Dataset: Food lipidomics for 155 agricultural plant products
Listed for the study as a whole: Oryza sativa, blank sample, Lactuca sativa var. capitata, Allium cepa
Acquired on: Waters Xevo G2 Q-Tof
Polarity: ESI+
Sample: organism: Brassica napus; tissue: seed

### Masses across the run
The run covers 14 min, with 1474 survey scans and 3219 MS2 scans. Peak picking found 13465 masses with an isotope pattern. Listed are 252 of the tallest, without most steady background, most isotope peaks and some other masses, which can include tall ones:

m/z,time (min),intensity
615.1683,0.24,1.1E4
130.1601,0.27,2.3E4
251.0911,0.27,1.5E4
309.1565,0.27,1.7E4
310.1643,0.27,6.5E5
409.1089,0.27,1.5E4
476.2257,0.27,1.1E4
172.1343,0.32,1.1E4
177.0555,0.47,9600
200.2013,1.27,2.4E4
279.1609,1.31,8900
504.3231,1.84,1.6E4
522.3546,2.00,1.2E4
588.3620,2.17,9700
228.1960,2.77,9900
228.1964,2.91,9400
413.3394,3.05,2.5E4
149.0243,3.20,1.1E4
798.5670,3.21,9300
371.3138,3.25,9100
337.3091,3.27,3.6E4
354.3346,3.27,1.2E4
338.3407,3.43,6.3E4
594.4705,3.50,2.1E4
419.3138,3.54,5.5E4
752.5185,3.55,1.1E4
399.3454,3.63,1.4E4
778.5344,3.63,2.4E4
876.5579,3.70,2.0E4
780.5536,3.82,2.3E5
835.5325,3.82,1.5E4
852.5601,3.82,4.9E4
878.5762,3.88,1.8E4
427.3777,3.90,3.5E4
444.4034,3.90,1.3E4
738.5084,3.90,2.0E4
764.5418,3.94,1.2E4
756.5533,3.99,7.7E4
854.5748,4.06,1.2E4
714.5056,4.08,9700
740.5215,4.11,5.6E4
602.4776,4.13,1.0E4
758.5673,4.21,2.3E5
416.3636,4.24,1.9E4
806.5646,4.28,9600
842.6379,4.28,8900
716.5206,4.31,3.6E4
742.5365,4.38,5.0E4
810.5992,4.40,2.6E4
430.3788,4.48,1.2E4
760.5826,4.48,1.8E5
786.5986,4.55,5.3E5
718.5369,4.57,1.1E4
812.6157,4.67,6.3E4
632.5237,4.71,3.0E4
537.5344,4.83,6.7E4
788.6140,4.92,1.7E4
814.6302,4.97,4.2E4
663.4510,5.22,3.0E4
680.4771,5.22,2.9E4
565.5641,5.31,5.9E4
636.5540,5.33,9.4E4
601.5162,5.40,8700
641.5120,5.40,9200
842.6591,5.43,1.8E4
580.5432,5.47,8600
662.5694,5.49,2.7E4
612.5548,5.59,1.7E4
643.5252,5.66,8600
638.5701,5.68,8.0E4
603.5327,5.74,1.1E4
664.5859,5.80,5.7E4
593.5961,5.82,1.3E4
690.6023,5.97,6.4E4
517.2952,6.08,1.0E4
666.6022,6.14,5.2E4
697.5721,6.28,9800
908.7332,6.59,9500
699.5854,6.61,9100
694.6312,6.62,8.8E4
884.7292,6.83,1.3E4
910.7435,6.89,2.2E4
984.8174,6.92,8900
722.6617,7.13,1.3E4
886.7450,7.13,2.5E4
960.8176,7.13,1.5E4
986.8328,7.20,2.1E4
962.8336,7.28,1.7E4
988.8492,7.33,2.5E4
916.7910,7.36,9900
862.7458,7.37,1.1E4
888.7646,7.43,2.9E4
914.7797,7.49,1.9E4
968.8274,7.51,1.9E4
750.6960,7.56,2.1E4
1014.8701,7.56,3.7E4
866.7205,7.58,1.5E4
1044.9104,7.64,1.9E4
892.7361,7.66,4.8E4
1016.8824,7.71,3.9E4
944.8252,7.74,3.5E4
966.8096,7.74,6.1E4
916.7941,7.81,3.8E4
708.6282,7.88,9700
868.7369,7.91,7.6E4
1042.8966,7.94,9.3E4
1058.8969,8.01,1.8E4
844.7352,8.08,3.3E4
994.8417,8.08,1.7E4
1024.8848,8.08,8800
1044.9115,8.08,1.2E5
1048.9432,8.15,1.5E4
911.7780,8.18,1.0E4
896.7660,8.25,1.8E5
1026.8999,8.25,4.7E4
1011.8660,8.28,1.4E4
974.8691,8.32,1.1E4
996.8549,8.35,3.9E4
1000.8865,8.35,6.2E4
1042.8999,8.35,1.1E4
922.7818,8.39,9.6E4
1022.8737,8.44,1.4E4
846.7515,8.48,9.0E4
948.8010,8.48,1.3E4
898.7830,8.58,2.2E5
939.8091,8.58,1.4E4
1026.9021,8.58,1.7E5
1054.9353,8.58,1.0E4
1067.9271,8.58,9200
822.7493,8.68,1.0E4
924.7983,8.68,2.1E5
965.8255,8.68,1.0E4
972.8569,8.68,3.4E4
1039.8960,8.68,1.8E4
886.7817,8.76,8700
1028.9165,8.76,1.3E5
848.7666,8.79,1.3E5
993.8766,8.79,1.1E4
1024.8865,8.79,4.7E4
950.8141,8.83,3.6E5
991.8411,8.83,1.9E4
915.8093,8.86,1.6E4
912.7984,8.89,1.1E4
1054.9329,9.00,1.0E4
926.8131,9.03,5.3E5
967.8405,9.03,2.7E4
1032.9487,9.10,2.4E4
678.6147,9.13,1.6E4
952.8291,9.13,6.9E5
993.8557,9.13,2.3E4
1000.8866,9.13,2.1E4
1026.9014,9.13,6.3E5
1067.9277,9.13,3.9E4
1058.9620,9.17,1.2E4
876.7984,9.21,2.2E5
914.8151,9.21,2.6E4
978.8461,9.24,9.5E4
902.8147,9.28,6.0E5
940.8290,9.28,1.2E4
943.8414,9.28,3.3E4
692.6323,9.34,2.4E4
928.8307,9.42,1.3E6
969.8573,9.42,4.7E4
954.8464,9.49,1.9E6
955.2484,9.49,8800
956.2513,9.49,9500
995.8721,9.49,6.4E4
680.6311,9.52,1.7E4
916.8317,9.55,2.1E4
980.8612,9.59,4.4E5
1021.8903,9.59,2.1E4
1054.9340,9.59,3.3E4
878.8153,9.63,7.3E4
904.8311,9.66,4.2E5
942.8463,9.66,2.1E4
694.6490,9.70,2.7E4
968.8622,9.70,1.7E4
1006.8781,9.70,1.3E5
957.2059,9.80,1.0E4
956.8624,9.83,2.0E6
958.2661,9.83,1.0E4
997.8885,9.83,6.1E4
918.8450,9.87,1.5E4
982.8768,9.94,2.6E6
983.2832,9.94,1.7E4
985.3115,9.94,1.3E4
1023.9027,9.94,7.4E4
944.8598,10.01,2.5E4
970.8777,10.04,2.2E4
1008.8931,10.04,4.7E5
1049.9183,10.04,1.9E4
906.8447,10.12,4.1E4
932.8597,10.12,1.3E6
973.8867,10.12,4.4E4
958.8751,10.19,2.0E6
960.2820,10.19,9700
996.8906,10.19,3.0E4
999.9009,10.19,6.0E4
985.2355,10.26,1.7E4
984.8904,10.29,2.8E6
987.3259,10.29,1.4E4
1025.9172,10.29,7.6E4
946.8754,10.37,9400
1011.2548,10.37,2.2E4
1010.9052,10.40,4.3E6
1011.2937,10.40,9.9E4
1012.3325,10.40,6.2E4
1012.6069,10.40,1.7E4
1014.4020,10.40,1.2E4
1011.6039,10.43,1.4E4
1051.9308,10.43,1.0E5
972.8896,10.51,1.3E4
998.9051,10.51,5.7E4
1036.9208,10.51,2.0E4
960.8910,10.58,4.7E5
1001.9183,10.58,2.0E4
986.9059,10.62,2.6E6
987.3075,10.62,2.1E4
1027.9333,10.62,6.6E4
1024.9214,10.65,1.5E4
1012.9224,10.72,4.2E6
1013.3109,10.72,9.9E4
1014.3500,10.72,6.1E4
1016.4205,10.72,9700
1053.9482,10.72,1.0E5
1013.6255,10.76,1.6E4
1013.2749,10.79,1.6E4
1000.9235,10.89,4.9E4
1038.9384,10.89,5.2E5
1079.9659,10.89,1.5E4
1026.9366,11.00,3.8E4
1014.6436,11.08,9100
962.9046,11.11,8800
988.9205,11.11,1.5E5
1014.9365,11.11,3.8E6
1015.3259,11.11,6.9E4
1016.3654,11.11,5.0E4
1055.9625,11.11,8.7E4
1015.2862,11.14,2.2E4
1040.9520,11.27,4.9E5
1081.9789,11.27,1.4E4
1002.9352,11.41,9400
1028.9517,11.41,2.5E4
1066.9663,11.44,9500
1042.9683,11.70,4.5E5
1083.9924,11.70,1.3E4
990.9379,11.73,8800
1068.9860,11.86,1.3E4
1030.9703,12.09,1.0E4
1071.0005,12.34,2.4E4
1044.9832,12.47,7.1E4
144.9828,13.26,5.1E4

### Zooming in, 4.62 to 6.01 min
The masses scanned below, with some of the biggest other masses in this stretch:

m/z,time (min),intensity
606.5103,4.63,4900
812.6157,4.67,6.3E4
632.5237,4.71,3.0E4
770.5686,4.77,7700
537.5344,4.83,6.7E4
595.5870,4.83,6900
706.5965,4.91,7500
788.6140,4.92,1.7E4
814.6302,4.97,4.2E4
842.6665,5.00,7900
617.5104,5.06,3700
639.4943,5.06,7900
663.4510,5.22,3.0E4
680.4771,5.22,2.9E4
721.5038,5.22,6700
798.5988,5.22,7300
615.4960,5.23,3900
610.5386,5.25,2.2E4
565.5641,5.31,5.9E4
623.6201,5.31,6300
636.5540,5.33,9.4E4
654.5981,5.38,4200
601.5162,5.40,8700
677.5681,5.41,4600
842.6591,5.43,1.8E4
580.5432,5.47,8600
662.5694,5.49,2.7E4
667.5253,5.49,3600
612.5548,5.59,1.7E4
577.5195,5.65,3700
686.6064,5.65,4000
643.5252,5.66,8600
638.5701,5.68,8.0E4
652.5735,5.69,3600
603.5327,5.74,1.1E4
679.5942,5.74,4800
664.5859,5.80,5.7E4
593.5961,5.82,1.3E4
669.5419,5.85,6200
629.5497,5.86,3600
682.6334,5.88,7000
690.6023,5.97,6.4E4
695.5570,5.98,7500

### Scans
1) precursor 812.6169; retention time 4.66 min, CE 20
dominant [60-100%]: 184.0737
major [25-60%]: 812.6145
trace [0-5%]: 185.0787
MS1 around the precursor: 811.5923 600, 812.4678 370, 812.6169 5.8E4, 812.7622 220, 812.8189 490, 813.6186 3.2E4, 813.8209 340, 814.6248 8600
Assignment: C46H87NO8P+; most likely C46H86NO8P as [M+H]+. No structure assigned. This scan alone may not settle the call.
Peak formulas, by exact mass:
  184.0737 = C5H15NO4P+
  812.6145 = C46H87NO8P+ precursor

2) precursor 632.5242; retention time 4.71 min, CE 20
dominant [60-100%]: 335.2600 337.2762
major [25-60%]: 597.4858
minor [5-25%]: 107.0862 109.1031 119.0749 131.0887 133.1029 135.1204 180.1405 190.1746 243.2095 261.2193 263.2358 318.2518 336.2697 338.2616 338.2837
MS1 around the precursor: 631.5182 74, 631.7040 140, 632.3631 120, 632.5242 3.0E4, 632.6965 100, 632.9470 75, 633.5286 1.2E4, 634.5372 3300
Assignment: Ion formula C39H70NO5+; adduct and structure open. Likely class: Glycerolipids.
Peak formulas, by exact mass:
  107.0862 = C8H11+
  243.2095 = C18H27+
  263.2358 = C18H31O+
  336.2697 = C24H34N+
  337.2762 = C24H35N+•
  338.2616 = C24H34O+•
  338.2837 = C24H36N+
  597.4858 = C39H65O4+

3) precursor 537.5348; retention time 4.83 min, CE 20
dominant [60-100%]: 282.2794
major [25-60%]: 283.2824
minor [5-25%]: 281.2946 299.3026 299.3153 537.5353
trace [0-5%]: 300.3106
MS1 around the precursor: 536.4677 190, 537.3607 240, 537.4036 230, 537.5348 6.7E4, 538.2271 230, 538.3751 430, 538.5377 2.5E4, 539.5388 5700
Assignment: [M+H]+ of C34H68N2O2; a weak lead is N-[2-(hexadecanoylamino)ethyl]hexadecanamide, CCCCCCCCCCCCCCCC(=O)NCCNC(=O)CCCCCCCCCCCCCCC or something close to it. Likely class: Fatty Acyls.
Peak formulas, by exact mass:
  281.2946 = C18H37N2+
  282.2794 = C18H36NO+
  537.5353 = C34H69N2O2+ precursor

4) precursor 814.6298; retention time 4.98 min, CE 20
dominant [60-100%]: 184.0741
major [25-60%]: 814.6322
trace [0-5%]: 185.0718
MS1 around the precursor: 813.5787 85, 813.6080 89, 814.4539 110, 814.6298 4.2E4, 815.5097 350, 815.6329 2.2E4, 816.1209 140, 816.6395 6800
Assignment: [M+H]+ of PC 38:2, C46H88NO8P (rule-based lipid annotation). Only the total of carbons and double bonds is known.
Peak formulas, by exact mass:
  184.0741 = C5H15NO4P+
  814.6322 = C46H89NO8P+ precursor

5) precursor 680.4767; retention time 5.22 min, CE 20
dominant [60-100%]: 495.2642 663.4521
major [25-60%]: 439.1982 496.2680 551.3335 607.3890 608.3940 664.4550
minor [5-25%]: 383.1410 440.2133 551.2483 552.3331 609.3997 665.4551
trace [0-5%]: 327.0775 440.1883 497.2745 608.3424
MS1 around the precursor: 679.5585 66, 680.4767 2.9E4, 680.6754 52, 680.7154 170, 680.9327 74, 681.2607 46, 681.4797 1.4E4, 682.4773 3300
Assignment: [M+NH4]+ of C42H63O4P, probably Tris(2,4-di-tert-butylphenyl)phosphate, CC(C)(C)c1ccc(OP(=O)(Oc2ccc(C(C)(C)C)cc2C(C)(C)C)Oc2ccc(C(C)(C)C)cc2C(C)(C)C)c(C(C)(C)C)c1. This scan alone may not settle the call.
Possible structures for C42H63O4P [M+NH4]+ (probability):
  Tris(2,4-di-tert-butylphenyl)phosphate, CC(C)(C)c1ccc(OP(=O)(Oc2ccc(C(C)(C)C)cc2C(C)(C)C)Oc2ccc(C(C)(C)C)cc2C(C)(C)C)c(C(C)(C)C)c1: 75%
  none of these: 25%
Peak formulas, by exact mass:
  327.0775 = C18H16O4P+
  383.1410 = C22H24O4P+
  440.2133 = C26H33O4P+•
  495.2642 = C30H40O4P+
  552.3331 = C34H49O4P+•
  607.3890 = C38H56O4P+
  663.4521 = C42H64O4P+
  665.4551 = C41H64NO4P+•

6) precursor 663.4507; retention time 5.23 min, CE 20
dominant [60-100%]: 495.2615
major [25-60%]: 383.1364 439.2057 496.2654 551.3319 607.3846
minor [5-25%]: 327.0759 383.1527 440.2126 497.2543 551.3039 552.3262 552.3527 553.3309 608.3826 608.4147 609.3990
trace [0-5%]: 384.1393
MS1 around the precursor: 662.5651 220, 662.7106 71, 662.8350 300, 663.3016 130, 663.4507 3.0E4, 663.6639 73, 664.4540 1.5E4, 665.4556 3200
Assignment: Comes out with scan 5, and the two masses fit one molecule, C42H63O4P, as [M+NH4]+ there and [M+H]+ here. So this ion is probably C42H64O4P+.

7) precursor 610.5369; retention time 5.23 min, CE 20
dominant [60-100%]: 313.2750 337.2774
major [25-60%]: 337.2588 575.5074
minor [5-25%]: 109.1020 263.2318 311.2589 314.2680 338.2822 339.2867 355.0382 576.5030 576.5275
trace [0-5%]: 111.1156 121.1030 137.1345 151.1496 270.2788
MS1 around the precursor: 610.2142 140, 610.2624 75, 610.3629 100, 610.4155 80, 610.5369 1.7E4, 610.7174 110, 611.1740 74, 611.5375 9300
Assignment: Ion formula C37H72NO5+; adduct and structure open. This scan alone may not settle the call.
Peak formulas, by exact mass:
  109.1020 = C8H13+
  270.2788 = C17H36NO+
  311.2589 = C19H35O3+
  313.2750 = C19H37O3+
  314.2680 = C18H36NO3+

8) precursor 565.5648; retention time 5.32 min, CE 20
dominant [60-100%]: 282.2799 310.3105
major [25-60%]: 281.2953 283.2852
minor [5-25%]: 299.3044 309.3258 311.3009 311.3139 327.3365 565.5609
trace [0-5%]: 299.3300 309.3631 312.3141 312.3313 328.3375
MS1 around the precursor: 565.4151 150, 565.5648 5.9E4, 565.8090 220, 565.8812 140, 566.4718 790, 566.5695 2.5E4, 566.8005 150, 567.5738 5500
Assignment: Likely N-[2-(hexadecanoylamino)ethyl]octadecanamide, CCCCCCCCCCCCCCCCCC(=O)NCCNC(=O)CCCCCCCCCCCCCCC or a close isomer (C36H72N2O2, [M+H]+).
Peak formulas, by exact mass:
  281.2953 = C18H37N2+
  282.2799 = C18H36NO+
  299.3044 = C18H39N2O+
  309.3258 = C20H41N2+
  310.3105 = C20H40NO+
  327.3365 = C20H43N2O+
  565.5609 = C36H73N2O2+ precursor

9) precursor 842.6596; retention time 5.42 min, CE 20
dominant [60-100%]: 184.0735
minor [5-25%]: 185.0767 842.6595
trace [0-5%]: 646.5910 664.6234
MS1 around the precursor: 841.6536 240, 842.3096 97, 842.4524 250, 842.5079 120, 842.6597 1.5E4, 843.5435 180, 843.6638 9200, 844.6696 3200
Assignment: Level 3: PC 40:2 | C48H92NO8P | [M+H]+. Sum composition; the individual chains are not resolved.
Peak formulas, by exact mass:
  184.0735 = C5H15NO4P+
  842.6595 = C48H93NO8P+ precursor

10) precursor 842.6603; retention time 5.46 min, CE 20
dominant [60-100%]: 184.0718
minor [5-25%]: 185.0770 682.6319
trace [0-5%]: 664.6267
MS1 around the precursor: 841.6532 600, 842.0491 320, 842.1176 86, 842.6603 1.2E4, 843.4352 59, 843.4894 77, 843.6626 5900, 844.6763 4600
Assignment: [M+H]+ of PC 40:2, C48H92NO8P (rule-based lipid annotation).
Peak formulas, by exact mass:
  682.6319 = C42H84NO5+

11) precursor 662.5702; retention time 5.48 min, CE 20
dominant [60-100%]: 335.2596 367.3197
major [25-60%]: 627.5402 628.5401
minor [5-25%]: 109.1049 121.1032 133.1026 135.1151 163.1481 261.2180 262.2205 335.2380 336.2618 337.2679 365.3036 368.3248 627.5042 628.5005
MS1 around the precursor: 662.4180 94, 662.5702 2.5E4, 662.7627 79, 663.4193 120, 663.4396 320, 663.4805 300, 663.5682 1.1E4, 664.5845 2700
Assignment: Fragments are those of a diacylglycerol. Mass fits DG 18:3_20:1, C41H72O5, as [M+NH4]+.
Peak formulas, by exact mass:
  163.1481 = C12H19+
  335.2380 = C24H31O+
  335.2596 = C21H35O3+
  365.3036 = C23H41O3+
  367.3197 = C23H43O3+
  628.5401 = C41H72O4+•

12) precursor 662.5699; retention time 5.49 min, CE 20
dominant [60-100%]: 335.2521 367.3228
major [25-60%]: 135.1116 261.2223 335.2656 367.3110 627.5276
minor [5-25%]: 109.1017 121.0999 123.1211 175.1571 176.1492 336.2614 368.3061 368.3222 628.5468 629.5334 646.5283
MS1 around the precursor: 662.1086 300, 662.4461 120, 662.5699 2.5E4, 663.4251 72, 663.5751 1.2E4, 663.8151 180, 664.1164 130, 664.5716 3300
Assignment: Ion formula C41H76NO5+; adduct and structure open. This scan alone may not settle the call.

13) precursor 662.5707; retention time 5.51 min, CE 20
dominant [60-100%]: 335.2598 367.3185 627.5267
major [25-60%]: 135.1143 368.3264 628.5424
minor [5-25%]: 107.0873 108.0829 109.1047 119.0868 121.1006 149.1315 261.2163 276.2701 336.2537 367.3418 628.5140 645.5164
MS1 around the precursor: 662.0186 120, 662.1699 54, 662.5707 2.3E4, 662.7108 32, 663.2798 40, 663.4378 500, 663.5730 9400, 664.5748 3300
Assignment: C41H76NO5+; most likely C41H72O5 as [M+NH4]+. No structure assigned. Likely class: Glycerolipids.
Peak formulas, by exact mass:
  121.1006 = C9H13+
  149.1315 = C11H17+
  276.2701 = C19H34N+
  335.2598 = C21H35O3+
  336.2537 = C20H34NO3+
  367.3185 = C23H43O3+
  628.5424 = C41H72O4+•

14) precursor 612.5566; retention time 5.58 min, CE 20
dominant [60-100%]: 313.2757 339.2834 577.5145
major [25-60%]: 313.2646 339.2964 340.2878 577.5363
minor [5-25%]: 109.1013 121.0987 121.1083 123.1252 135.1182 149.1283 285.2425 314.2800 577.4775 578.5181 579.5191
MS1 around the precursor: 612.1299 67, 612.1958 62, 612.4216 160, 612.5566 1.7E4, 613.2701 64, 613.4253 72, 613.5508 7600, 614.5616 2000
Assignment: Ion formula C37H74NO5+; adduct and structure open. This scan alone may not settle the call.

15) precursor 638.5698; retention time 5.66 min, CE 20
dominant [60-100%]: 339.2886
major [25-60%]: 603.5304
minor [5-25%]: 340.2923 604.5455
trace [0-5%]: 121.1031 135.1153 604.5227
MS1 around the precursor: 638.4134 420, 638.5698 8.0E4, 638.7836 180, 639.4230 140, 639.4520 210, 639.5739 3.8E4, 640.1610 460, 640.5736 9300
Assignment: Level 3: DG 18:1_18:1 | C39H72O5 | [M+NH4]+. Chain lengths come from the fragments; sn-positions and double-bond positions are open.
Peak formulas, by exact mass:
  339.2886 = C21H39O3+

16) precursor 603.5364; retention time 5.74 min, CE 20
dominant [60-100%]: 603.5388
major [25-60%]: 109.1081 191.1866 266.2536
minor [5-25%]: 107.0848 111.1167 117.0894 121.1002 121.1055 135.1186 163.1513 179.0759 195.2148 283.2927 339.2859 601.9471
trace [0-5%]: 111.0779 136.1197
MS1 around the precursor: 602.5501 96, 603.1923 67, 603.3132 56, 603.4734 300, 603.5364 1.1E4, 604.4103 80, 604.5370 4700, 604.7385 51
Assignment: Ion formula C39H71O4+; adduct and structure open. This scan alone may not settle the call.

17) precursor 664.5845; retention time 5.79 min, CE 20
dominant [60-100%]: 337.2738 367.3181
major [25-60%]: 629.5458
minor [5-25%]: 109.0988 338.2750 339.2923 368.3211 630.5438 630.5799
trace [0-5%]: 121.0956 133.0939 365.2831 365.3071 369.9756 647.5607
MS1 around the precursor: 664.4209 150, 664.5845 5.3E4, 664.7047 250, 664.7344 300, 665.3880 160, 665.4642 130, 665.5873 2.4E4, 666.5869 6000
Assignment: Lipid: DG 18:2_20:1 (C41H74O5, [M+NH4]+).
Peak formulas, by exact mass:
  337.2738 = C21H37O3+
  365.2831 = C26H37O+
  630.5438 = C40H72NO4+

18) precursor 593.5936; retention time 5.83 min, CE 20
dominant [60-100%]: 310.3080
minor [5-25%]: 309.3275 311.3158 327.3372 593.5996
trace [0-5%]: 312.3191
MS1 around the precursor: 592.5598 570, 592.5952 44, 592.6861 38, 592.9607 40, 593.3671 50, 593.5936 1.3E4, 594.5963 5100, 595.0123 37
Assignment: Best ion formula, uncertain: C38H77N2O2+. This scan alone may not settle the call.

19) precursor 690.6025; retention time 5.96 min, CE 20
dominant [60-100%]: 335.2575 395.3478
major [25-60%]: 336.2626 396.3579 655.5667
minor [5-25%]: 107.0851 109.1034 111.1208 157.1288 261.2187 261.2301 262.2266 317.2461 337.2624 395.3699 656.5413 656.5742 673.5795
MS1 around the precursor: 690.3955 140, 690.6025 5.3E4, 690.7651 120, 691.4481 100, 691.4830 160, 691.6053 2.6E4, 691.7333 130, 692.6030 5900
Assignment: C43H80NO5+; most likely C43H76O5 as [M+NH4]+. No structure assigned.
Peak formulas, by exact mass:
  107.0851 = C8H11+
  317.2461 = C21H33O2+
  335.2575 = C21H35O3+
  655.5667 = C43H75O4+
  656.5742 = C43H76O4+•
  673.5795 = C43H77O5+

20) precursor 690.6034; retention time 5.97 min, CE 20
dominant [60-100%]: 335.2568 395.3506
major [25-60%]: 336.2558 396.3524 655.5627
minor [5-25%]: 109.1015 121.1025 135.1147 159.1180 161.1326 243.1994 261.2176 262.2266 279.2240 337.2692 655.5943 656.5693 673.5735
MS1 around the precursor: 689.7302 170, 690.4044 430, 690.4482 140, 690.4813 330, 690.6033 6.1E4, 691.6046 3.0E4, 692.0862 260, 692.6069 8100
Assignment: Fragments are those of a diacylglycerol. Mass fits DG 18:3_22:1, C43H76O5, as [M+NH4]+.
Peak formulas, by exact mass:
  109.1015 = C8H13+
  161.1326 = C12H17+
  335.2568 = C21H35O3+
  395.3506 = C25H47O3+
  655.5627 = C43H75O4+
  673.5735 = C43H77O5+

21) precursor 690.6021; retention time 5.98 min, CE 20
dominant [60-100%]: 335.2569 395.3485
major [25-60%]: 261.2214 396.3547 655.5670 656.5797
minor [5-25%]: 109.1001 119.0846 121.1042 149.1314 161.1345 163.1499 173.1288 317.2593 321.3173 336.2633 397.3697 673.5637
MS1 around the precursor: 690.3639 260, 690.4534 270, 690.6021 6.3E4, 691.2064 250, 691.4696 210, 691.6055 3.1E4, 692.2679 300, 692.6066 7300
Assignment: [M+NH4]+ of DG 18:3_22:1, C43H76O5 (rule-based lipid annotation).
Peak formulas, by exact mass:
  119.0846 = C9H11+
  261.2214 = C18H29O+
  335.2569 = C21H35O3+
  655.5670 = C43H75O4+

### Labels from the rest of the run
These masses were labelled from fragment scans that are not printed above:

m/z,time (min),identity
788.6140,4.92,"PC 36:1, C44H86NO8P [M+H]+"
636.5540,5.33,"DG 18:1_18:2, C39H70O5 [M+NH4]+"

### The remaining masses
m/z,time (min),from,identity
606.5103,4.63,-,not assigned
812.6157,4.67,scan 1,probably C46H86NO8P [M+H]+
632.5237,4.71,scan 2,C39H70NO5+
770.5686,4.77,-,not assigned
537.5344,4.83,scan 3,"tentatively N-[2-(hexadecanoylamino)ethyl]hexadecanamide or an isomer, C34H68N2O2 [M+H]+, usually a lab contaminant"
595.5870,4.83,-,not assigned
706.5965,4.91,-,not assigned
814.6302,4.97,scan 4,"PC 38:2, C46H88NO8P [M+H]+"
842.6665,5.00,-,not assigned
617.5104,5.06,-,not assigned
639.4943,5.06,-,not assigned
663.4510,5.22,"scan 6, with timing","probably [M+H]+ of the molecule that gives 680.4771 (likely Tris(2,4-di-tert-butylphenyl)phosphate), usually a lab contaminant"
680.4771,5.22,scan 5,"likely Tris(2,4-di-tert-butylphenyl)phosphate, C42H63O4P [M+NH4]+, usually a lab contaminant"
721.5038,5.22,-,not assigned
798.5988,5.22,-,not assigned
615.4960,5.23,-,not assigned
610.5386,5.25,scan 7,probably C37H72NO5+
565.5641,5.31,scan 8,"likely N-[2-(hexadecanoylamino)ethyl]octadecanamide or an isomer, C36H72N2O2 [M+H]+, usually a lab contaminant"
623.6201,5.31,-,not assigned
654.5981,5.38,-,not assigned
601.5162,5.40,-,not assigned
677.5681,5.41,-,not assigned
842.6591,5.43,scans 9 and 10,"PC 40:2, C48H92NO8P [M+H]+"
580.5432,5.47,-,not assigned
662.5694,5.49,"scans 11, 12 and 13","DG 18:3_20:1, C41H72O5 [M+NH4]+"
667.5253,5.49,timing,probably [M+Na]+ of the molecule that gives 662.5694 (DG 18:3_20:1)
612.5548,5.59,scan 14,probably C37H74NO5+
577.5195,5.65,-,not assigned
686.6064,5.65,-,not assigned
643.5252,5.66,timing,probably [M+Na]+ of the molecule that gives 638.5701 (DG 18:1_18:1)
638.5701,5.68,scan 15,"DG 18:1_18:1, C39H72O5 [M+NH4]+"
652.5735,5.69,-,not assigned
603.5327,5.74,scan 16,probably C39H71O4+
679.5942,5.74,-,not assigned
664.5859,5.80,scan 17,"DG 18:2_20:1, C41H74O5 [M+NH4]+"
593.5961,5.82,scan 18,tentatively C38H77N2O2+
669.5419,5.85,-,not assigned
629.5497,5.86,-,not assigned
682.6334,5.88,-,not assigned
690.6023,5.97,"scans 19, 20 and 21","DG 18:3_22:1, C43H76O5 [M+NH4]+"
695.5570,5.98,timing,probably [M+Na]+ of the molecule that gives 690.6023 (DG 18:3_22:1)

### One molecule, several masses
- At 5.22 min, 2 masses probably come from one molecule, likely Tris(2,4-di-tert-butylphenyl)phosphate (C42H63O4P), usually a lab contaminant: 680.4771 [M+NH4]+ and 663.4510 [M+H]+.
- At 5.49 min, 2 masses probably come from one molecule, DG 18:3_20:1 (C41H72O5): 662.5694 [M+NH4]+ and 667.5253 [M+Na]+.
- At 5.68 min, 2 masses probably come from one molecule, DG 18:1_18:1 (C39H72O5): 638.5701 [M+NH4]+ and 643.5252 [M+Na]+.
- At 5.97 min, 2 masses probably come from one molecule, DG 18:3_22:1 (C43H76O5): 690.6023 [M+NH4]+ and 695.5570 [M+Na]+.